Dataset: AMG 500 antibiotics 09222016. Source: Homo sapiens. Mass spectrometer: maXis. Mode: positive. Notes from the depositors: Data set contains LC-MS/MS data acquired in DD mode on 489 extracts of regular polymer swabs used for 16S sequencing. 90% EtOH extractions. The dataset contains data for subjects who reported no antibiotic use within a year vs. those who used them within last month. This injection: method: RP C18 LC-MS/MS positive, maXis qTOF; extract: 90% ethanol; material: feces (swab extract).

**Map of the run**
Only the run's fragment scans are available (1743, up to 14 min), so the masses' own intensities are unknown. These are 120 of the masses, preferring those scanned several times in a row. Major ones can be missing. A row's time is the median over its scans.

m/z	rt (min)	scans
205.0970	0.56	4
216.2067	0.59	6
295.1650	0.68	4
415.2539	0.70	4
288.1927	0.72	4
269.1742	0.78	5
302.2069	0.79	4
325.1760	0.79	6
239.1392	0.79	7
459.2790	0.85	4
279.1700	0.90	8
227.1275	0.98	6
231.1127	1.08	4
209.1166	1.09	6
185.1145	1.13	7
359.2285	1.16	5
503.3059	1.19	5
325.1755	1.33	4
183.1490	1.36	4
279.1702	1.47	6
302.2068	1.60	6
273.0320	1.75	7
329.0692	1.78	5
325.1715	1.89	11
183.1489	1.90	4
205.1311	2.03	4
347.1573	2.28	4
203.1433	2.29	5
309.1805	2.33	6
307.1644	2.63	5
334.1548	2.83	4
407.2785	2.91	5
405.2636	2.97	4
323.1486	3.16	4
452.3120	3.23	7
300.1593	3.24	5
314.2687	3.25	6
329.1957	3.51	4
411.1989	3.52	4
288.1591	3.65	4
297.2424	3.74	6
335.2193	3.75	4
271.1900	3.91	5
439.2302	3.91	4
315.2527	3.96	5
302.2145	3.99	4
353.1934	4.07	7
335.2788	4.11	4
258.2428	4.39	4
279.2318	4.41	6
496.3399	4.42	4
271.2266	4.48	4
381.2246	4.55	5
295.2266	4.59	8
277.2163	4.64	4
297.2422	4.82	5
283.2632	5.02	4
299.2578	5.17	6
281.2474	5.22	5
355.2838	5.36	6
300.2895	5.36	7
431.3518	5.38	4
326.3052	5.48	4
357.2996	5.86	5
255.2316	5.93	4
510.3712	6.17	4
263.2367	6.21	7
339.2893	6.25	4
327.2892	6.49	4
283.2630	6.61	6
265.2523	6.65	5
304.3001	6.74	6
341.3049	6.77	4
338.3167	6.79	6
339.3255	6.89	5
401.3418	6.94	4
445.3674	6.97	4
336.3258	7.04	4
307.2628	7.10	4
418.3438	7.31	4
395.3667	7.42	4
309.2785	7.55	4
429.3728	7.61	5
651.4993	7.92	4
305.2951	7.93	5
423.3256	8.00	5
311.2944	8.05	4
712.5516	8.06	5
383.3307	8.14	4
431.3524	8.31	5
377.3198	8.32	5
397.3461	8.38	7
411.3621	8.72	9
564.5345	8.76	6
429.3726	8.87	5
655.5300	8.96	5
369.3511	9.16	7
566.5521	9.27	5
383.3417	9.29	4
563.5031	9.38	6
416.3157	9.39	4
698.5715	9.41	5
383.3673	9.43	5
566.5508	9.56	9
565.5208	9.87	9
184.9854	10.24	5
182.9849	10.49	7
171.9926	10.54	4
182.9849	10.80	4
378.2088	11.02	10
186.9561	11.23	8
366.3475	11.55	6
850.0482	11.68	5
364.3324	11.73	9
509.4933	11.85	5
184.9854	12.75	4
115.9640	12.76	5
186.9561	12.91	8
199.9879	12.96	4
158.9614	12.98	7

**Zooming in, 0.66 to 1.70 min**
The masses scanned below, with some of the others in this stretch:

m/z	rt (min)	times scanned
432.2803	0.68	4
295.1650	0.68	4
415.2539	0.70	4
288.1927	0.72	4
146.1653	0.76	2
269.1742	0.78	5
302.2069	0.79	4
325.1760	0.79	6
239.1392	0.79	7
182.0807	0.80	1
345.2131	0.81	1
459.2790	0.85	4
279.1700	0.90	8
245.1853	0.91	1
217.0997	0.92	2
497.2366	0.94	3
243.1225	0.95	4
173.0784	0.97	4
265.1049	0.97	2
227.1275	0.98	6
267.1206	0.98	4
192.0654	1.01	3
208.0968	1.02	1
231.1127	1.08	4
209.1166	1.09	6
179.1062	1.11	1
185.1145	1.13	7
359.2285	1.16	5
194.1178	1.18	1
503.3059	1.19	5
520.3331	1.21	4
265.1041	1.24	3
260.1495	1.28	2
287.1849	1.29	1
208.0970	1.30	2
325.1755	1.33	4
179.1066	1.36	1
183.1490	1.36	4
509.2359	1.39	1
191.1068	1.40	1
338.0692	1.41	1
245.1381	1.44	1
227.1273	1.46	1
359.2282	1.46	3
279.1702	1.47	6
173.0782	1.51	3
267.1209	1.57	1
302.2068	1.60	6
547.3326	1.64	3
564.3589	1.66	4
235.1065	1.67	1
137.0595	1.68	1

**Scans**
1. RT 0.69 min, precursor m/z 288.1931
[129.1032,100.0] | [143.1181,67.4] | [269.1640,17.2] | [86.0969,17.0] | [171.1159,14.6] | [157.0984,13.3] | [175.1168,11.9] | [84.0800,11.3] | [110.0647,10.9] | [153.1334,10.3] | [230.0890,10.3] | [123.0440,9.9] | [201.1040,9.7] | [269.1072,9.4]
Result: Fragments with one fitting formula: 143.1181 C7H15N2O+, 123.0440 C7H7O2+, 86.0969 C5H12N+. Often a marker: 86.0969 (leucine or isoleucine immonium); isomers are possible. Formula: undetermined. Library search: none.

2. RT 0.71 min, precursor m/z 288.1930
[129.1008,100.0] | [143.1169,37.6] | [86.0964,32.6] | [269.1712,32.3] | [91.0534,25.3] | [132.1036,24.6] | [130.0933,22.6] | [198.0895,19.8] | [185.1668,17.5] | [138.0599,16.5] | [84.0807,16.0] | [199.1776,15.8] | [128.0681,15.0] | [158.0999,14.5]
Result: Fragments with one fitting formula: 86.0964 C5H12N+, 84.0807 C5H10N+. Often a marker: 86.0964 (leucine or isoleucine immonium), 84.0807 (lysine or pipecolate immonium); isomers are possible. Formula: undetermined. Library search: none.

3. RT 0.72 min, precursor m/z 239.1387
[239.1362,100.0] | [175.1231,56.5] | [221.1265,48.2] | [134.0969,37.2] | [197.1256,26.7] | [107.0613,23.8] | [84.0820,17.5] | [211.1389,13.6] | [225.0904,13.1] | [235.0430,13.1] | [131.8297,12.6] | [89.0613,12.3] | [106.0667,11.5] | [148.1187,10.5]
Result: Mass differences fit CH2O2 + H2O to 175.1231. Formula: undetermined. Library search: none.

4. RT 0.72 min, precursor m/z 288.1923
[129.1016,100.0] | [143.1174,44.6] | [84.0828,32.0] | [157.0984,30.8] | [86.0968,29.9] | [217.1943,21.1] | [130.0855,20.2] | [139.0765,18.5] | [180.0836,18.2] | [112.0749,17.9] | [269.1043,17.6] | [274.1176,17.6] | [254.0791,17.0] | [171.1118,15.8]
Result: Fragments with one fitting formula: 143.1174 C7H15N2O+, 86.0968 C5H12N+. Often a marker: 86.0968 (leucine or isoleucine immonium); isomers are possible. Formula: undetermined. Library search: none.

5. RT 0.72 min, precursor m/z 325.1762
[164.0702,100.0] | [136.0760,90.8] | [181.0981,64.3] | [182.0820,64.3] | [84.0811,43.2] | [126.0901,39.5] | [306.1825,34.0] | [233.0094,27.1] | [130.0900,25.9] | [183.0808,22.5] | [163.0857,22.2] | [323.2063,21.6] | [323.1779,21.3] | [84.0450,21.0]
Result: Best ion formula, uncertain: C16H25N2O5+.

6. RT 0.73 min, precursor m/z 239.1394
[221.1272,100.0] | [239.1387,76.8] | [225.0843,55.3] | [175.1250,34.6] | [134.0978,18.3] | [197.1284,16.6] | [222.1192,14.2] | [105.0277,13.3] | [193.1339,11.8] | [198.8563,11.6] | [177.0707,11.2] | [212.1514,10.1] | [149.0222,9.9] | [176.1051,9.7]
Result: Best ion formula, uncertain: C12H19N2O3+. This scan alone may not settle the call.

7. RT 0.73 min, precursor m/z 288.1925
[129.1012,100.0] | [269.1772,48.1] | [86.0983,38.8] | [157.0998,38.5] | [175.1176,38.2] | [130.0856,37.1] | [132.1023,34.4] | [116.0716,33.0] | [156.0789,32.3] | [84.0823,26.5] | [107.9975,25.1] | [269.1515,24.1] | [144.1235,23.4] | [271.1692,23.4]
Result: Fragments with one fitting formula: 132.1023 C6H14NO2+. Formula: undetermined. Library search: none.

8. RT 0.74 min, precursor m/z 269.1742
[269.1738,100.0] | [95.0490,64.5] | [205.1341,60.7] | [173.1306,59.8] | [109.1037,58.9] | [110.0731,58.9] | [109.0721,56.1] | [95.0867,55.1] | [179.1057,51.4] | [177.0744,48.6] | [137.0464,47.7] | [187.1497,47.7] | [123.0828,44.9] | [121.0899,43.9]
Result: Best ion formula, uncertain: C15H25O4+. Some main peaks are unassigned, so the spectrum may be mixed.

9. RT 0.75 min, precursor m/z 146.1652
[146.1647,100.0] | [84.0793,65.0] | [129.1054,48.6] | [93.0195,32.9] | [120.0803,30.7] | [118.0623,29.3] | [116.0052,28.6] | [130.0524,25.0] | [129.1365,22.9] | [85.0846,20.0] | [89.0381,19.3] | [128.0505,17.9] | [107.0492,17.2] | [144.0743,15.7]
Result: Best ion formula, uncertain: C7H20N3+. The call may need more than this one scan.

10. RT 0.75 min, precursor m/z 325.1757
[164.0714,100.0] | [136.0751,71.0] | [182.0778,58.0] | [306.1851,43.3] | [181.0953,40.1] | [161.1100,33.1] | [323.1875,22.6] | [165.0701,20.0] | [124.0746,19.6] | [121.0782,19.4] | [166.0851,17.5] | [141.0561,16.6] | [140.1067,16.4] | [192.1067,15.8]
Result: C16H25N2O5+; most likely C16H24N2O5 as [M+H]+. No structure assigned.

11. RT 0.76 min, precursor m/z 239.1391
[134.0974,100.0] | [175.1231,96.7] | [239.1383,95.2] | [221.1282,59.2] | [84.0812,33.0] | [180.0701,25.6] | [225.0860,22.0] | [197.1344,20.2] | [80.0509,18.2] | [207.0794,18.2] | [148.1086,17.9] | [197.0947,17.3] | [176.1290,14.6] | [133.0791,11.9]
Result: Best ion formula, uncertain: C12H19N2O3+.

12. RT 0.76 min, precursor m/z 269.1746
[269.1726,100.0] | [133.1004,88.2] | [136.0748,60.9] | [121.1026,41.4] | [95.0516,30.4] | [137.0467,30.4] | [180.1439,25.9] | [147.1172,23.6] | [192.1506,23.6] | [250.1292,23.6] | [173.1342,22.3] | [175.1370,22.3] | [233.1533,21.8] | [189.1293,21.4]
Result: Mass differences fit 2 H2O to 233.1533. Fragments with one fitting formula: 147.1172 C11H15+. Formula: undetermined. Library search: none.

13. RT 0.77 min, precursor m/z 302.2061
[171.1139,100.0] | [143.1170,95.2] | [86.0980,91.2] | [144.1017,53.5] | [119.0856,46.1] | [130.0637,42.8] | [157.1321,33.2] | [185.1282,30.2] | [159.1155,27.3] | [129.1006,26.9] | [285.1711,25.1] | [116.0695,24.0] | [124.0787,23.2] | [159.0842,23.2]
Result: Fragments with one fitting formula: 144.1017 C7H14NO2+. Formula: undetermined. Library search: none.

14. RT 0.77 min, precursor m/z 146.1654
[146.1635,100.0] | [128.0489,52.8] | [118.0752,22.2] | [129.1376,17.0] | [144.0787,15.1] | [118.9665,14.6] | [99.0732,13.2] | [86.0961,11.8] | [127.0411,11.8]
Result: Fragments with one fitting formula: 86.0961 C5H12N+. Often a marker: 86.0961 (leucine or isoleucine immonium); isomers are possible. Formula: undetermined. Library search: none.

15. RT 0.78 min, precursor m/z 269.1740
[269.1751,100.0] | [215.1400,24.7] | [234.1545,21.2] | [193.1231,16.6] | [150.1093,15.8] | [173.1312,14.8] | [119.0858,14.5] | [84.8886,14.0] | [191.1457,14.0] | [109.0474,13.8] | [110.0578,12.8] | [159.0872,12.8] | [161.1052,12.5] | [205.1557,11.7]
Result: Best ion formula, uncertain: C15H25O4+. This scan alone may not settle the call.

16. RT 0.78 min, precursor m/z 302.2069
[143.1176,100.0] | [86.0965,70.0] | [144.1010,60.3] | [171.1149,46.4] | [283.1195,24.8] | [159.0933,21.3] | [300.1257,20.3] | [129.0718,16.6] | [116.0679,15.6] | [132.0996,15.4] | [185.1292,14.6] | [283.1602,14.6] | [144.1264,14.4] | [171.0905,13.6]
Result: Best ion formula, uncertain: C14H28N3O4+. The call may need more than this one scan.
Fragment ions:
185.1292 = C9H17N2O2+
144.1010 = C7H14NO2+
143.1176 = C7H15N2O+
86.0965 = C5H12N+

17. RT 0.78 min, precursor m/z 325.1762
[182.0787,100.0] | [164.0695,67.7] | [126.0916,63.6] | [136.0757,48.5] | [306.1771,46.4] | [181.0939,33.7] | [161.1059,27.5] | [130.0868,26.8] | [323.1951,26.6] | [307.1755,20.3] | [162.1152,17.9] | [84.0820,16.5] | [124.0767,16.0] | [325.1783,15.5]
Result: Best ion formula, uncertain: C16H25N2O5+. This scan alone may not settle the call.

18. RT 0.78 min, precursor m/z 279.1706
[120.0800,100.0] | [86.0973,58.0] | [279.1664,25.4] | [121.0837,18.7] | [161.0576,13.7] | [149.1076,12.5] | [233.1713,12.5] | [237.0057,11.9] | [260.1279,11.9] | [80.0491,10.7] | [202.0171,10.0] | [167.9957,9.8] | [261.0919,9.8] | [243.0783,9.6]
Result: C15H23N2O3+; most likely C15H22N2O3 as [M+H]+. No structure assigned. Likely class: Carboxylic acids and derivatives.
Fragment ions:
149.1076 = C9H13N2+
120.0800 = C8H10N+
86.0973 = C5H12N+
80.0491 = C5H6N+

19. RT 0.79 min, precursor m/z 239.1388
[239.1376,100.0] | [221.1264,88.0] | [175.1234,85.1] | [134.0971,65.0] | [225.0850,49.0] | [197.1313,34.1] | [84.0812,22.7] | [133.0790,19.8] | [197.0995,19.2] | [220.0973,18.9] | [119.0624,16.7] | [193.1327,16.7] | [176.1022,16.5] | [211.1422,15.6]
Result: Best ion formula, uncertain: C12H19N2O3+.

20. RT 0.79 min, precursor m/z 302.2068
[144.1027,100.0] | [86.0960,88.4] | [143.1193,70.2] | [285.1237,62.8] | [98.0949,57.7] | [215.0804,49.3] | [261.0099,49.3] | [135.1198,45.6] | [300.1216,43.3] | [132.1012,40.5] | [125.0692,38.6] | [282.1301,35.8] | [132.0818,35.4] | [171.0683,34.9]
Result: Best ion formula, uncertain: C14H28N3O4+. The call may need more than this one scan.

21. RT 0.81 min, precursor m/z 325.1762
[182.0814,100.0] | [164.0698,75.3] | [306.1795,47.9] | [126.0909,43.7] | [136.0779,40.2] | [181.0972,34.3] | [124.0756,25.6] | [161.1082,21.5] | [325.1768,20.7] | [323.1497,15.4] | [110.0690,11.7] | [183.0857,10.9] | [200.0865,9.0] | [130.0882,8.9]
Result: Best ion formula, uncertain: C16H25N2O5+. This scan alone may not settle the call.
Fragment ions:
325.1768 = C16H25N2O5+ (precursor)
182.0814 = C9H12NO3+
181.0972 = C9H13N2O2+
164.0698 = C9H10NO2+
161.1082 = C10H13N2+
126.0909 = C7H12NO+
124.0756 = C7H10NO+

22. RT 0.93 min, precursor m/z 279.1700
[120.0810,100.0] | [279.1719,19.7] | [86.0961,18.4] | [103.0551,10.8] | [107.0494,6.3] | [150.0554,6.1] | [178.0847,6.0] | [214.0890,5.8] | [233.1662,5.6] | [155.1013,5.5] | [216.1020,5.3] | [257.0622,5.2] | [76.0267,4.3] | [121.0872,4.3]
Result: C15H23N2O3+; most likely C15H22N2O3 as [M+H]+. No structure assigned.
Fragment ions:
279.1719 = C15H23N2O3+ (precursor)
216.1020 = C13H14NO2+
150.0554 = C8H8NO2+
120.0810 = C8H10N+
107.0494 = C7H7O+
103.0551 = C8H7+
86.0961 = C5H12N+
Structure candidates for C15H22N2O3 [M+H]+, most likely first:
0.21 H-Phe-Leu-OH, CC(C)CC(NC(=O)C(N)Cc1ccccc1)C(=O)O
0.05 Phenylalanylisoleucine, CCC(C)C(NC(=O)C(N)Cc1ccccc1)C(=O)O
0.74 something else

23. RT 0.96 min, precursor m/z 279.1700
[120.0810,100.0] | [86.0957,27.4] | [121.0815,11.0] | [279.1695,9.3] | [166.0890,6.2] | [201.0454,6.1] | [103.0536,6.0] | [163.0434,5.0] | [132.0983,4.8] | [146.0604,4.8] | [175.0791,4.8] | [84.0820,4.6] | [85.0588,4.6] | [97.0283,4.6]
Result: C15H23N2O3+; most likely C15H22N2O3 as [M+H]+. No structure assigned.
Fragment ions:
279.1695 = C15H23N2O3+ (precursor)
146.0604 = C9H8NO+
120.0810 = C8H10N+
103.0536 = C8H7+
97.0283 = C5H5O2+
86.0957 = C5H12N+

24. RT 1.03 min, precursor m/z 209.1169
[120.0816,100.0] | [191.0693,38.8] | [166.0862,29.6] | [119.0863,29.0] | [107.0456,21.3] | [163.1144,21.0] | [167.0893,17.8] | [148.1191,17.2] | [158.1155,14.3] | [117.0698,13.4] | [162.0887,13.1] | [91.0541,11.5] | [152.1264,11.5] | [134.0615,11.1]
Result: Fragments with one fitting formula: 117.0698 C9H9+, 91.0541 C7H7+. Formula: undetermined. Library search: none.

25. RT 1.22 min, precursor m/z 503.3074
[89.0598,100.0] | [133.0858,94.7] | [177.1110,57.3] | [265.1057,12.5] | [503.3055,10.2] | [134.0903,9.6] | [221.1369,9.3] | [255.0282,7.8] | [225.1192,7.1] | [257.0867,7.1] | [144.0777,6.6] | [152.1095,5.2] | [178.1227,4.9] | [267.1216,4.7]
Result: C22H46O12, seen as [M+H]+; assigned to undecaethylene glycol, OCCOCCOCCOCCOCCOCCOCCOCCOCCOCCOCCO. Likely class: Organooxygen compounds.
Fragment ions:
503.3055 = C22H47O12+ (precursor)
267.1216 = C14H19O5+
257.0867 = C8H17O9+
133.0858 = C6H13O3+ from *CCOCCOCCO
89.0598 = C4H9O2+ from *CCOCCO
Structure candidates for C22H46O12 [M+H]+, most likely first:
0.91 undecaethylene glycol, OCCOCCOCCOCCOCCOCCOCCOCCOCCOCCOCCO
0.09 something else

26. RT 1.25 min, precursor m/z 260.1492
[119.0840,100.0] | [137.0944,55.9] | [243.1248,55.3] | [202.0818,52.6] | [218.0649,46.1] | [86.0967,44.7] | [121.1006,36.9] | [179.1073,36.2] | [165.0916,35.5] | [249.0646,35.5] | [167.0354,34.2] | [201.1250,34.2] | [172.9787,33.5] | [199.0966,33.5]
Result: Best ion formula, uncertain: C12H22NO5+. Some main peaks are unassigned, so the spectrum may be mixed.

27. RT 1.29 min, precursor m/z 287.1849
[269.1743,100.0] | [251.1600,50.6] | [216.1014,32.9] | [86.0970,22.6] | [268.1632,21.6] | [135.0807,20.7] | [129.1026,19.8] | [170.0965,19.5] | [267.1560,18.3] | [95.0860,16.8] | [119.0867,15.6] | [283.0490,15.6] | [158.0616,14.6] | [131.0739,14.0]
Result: Mass differences fit H2O to 269.1743. Fragments with one fitting formula: 170.0965 C12H12N+, 129.1026 C6H13N2O+, 95.0860 C7H11+. Formula: undetermined. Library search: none.

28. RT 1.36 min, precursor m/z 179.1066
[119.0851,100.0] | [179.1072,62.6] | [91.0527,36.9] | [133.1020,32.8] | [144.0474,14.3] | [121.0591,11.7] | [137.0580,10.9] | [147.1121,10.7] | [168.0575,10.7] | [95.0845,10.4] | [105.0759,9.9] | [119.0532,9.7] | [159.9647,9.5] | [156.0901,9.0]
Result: C11H15O2+; most likely C11H14O2 as [M+H]+. No structure assigned.
Fragment ions:
179.1072 = C11H15O2+ (precursor)
133.1020 = C10H13+ loss of CH2O2
119.0851 = C9H11+ loss of C2H4O2
95.0845 = C7H11+ loss of C4H4O2
Structure candidates for C11H14O2 [M+H]+, most likely first:
0.13 2-Phenylpropyl Acetate, CC(=O)OCC(C)c1ccccc1
0.87 something else

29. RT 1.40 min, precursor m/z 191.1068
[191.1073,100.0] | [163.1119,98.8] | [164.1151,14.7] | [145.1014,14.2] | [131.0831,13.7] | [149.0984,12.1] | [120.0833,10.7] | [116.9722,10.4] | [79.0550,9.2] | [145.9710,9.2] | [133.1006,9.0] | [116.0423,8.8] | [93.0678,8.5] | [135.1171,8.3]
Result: C12H15O2+; most likely C12H14O2 as [M+H]+. No structure assigned.
Fragment ions:
191.1073 = C12H15O2+ (precursor)
163.1119 = C11H15O+ loss of CO
145.1014 = C11H13+ loss of CH2O2
135.1171 = C10H15+ loss of C2O2
133.1006 = C10H13+ loss of C2H2O2
79.0550 = C6H7+
Structure candidates for C12H14O2 [M+H]+, most likely first:
0.28 Ligustilide, CCCC=C1OC(=O)C2=C1CCC=C2
0.07 3-butan-2-ylidene-4,5-dihydro-2-benzofuran-1-one, CCC(C)=C1OC(=O)C2=C1CCC=C2
0.06 6-ethenyl-3,6-dimethyl-4,7-dihydro-1-benzofuran-5-one, C=CC1(C)Cc2occ(C)c2CC1=O
0.59 something else

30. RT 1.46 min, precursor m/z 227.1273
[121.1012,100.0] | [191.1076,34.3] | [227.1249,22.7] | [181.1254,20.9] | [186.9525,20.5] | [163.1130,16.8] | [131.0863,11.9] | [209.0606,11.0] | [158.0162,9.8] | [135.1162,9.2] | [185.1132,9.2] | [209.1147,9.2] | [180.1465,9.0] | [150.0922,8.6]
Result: Ion formula C12H19O4+; adduct and structure open.
Fragment ions:
135.1162 = C10H15+ loss of C2H4O4
131.0863 = C10H11+
121.1012 = C9H13+

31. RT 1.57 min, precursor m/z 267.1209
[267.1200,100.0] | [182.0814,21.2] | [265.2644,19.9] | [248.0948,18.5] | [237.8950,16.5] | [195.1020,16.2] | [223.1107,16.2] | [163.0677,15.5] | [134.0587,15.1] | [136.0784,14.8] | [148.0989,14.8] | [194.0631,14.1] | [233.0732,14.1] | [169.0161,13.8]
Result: Formula: undetermined. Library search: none.

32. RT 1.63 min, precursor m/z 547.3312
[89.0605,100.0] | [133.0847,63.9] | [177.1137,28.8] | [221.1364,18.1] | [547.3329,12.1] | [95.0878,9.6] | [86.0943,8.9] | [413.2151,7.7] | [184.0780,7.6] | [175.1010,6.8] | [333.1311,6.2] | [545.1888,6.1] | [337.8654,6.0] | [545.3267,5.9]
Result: Likely dodecaethylene glycol, OCCOCCOCCOCCOCCOCCOCCOCCOCCOCCOCCOCCO (C24H50O13, [M+H]+).

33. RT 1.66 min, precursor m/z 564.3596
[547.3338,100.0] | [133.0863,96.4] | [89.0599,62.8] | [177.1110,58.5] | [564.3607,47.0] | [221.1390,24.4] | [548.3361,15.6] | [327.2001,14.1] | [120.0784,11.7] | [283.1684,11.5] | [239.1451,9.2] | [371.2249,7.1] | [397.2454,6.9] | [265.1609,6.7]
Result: Comes out with scan 32, and together they fit one molecule, C24H50O13, as [M+H]+ there and [M+NH4]+ here. C24H50O13, seen as [M+NH4]+; assigned to dodecaethylene glycol, OCCOCCOCCOCCOCCOCCOCCOCCOCCOCCOCCOCCO. Likely class: Organooxygen compounds.
Fragment ions:
564.3607 = C24H54NO13+ (precursor)
547.3338 = C24H51O13+ loss of NH3
327.2001 = C14H31O8+ from *OCCOCCOCCOCCOCCOCCOCCO
283.1684 = C19H23O2+
221.1390 = C10H21O5+ from *CCOCCOCCOCCOCCO
133.0863 = C6H13O3+ from *CCOCCOCCO
89.0599 = C4H9O2+ from *CCOCCO
Structure candidates for C24H50O13 [M+NH4]+, most likely first:
0.94 dodecaethylene glycol, OCCOCCOCCOCCOCCOCCOCCOCCOCCOCCOCCOCCO
0.06 something else

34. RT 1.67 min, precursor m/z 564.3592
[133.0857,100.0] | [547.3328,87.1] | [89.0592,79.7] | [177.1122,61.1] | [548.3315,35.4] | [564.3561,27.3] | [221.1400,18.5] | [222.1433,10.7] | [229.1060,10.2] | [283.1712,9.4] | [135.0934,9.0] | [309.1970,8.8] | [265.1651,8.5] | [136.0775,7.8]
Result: Comes out with scan 32, and together they fit one molecule, C24H50O13, as [M+H]+ there and [M+NH4]+ here. C24H50O13, seen as [M+NH4]+; assigned to dodecaethylene glycol, OCCOCCOCCOCCOCCOCCOCCOCCOCCOCCOCCOCCO.
Fragment ions:
564.3561 = C24H54NO13+ (precursor)
547.3328 = C24H51O13+ loss of NH3
265.1651 = C12H25O6+ from *CCOCCOCCOCCOCCOCCO
229.1060 = C11H17O5+
221.1400 = C13H19NO2+•
177.1122 = C8H17O4+ from *CCOCCOCCOCCO
133.0857 = C6H13O3+ from *CCOCCOCCO
89.0592 = C4H9O2+ from *CCOCCO
Structure candidates for C24H50O13 [M+NH4]+, most likely first:
0.93 dodecaethylene glycol, OCCOCCOCCOCCOCCOCCOCCOCCOCCOCCOCCOCCO
0.07 something else

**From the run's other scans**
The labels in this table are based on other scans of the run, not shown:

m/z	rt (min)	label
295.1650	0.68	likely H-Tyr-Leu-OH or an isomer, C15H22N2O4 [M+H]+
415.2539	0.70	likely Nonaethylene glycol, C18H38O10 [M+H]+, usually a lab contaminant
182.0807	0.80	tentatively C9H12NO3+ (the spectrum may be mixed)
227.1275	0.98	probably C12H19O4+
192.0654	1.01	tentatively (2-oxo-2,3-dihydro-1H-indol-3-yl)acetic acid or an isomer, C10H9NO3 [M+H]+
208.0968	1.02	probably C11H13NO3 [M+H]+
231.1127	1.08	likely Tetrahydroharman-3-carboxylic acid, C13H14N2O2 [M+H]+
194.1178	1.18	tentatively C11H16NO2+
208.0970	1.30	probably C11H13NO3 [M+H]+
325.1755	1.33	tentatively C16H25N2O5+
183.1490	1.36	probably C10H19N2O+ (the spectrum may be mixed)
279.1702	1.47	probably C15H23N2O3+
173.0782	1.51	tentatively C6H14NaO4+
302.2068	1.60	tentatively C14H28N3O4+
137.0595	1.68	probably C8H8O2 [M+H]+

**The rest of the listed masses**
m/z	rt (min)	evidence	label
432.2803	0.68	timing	probably [M+NH4]+ of the molecule that gives 415.2539 (likely Nonaethylene glycol), usually a lab contaminant
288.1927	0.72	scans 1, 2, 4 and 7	no label
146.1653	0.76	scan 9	tentatively C7H20N3+
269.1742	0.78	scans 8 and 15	tentatively C15H25O4+ (the spectrum may be mixed)
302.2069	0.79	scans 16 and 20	tentatively C14H28N3O4+
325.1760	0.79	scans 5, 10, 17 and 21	probably C16H24N2O5 [M+H]+
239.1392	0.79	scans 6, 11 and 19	tentatively C12H19N2O3+
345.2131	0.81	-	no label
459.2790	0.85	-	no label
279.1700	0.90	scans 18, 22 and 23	probably C15H22N2O3 [M+H]+
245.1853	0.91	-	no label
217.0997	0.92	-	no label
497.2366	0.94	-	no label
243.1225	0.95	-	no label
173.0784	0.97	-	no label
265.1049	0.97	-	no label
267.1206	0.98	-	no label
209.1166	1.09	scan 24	no label
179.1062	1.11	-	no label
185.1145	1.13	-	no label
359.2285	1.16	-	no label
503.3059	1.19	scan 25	undecaethylene glycol, C22H46O12 [M+H]+, usually a lab contaminant
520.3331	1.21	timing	probably [M+NH4]+ of the molecule that gives 503.3059 (undecaethylene glycol), usually a lab contaminant
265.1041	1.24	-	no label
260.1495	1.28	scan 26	tentatively C12H22NO5+ (the spectrum may be mixed)
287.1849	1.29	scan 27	no label
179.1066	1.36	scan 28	probably C11H14O2 [M+H]+
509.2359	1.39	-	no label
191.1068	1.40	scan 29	probably C12H14O2 [M+H]+
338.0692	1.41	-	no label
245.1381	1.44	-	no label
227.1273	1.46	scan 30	C12H19O4+
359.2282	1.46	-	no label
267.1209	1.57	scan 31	no label
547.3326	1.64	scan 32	likely dodecaethylene glycol, C24H50O13 [M+H]+, usually a lab contaminant
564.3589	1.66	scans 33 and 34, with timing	probably [M+NH4]+ of the molecule that gives 547.3326 (likely dodecaethylene glycol), usually a lab contaminant
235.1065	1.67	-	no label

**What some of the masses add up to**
- At 0.70 min, 2 masses probably come from one molecule, likely Nonaethylene glycol (C18H38O10), usually a lab contaminant: 415.2539 [M+H]+ and 432.2803 [M+NH4]+.
- At 1.19 min, 2 masses probably come from one molecule, undecaethylene glycol (C22H46O12), usually a lab contaminant: 503.3059 [M+H]+ and 520.3331 [M+NH4]+.
- At 1.64 min, 2 masses probably come from one molecule, likely dodecaethylene glycol (C24H50O13), usually a lab contaminant: 547.3326 [M+H]+ and 564.3589 [M+NH4]+.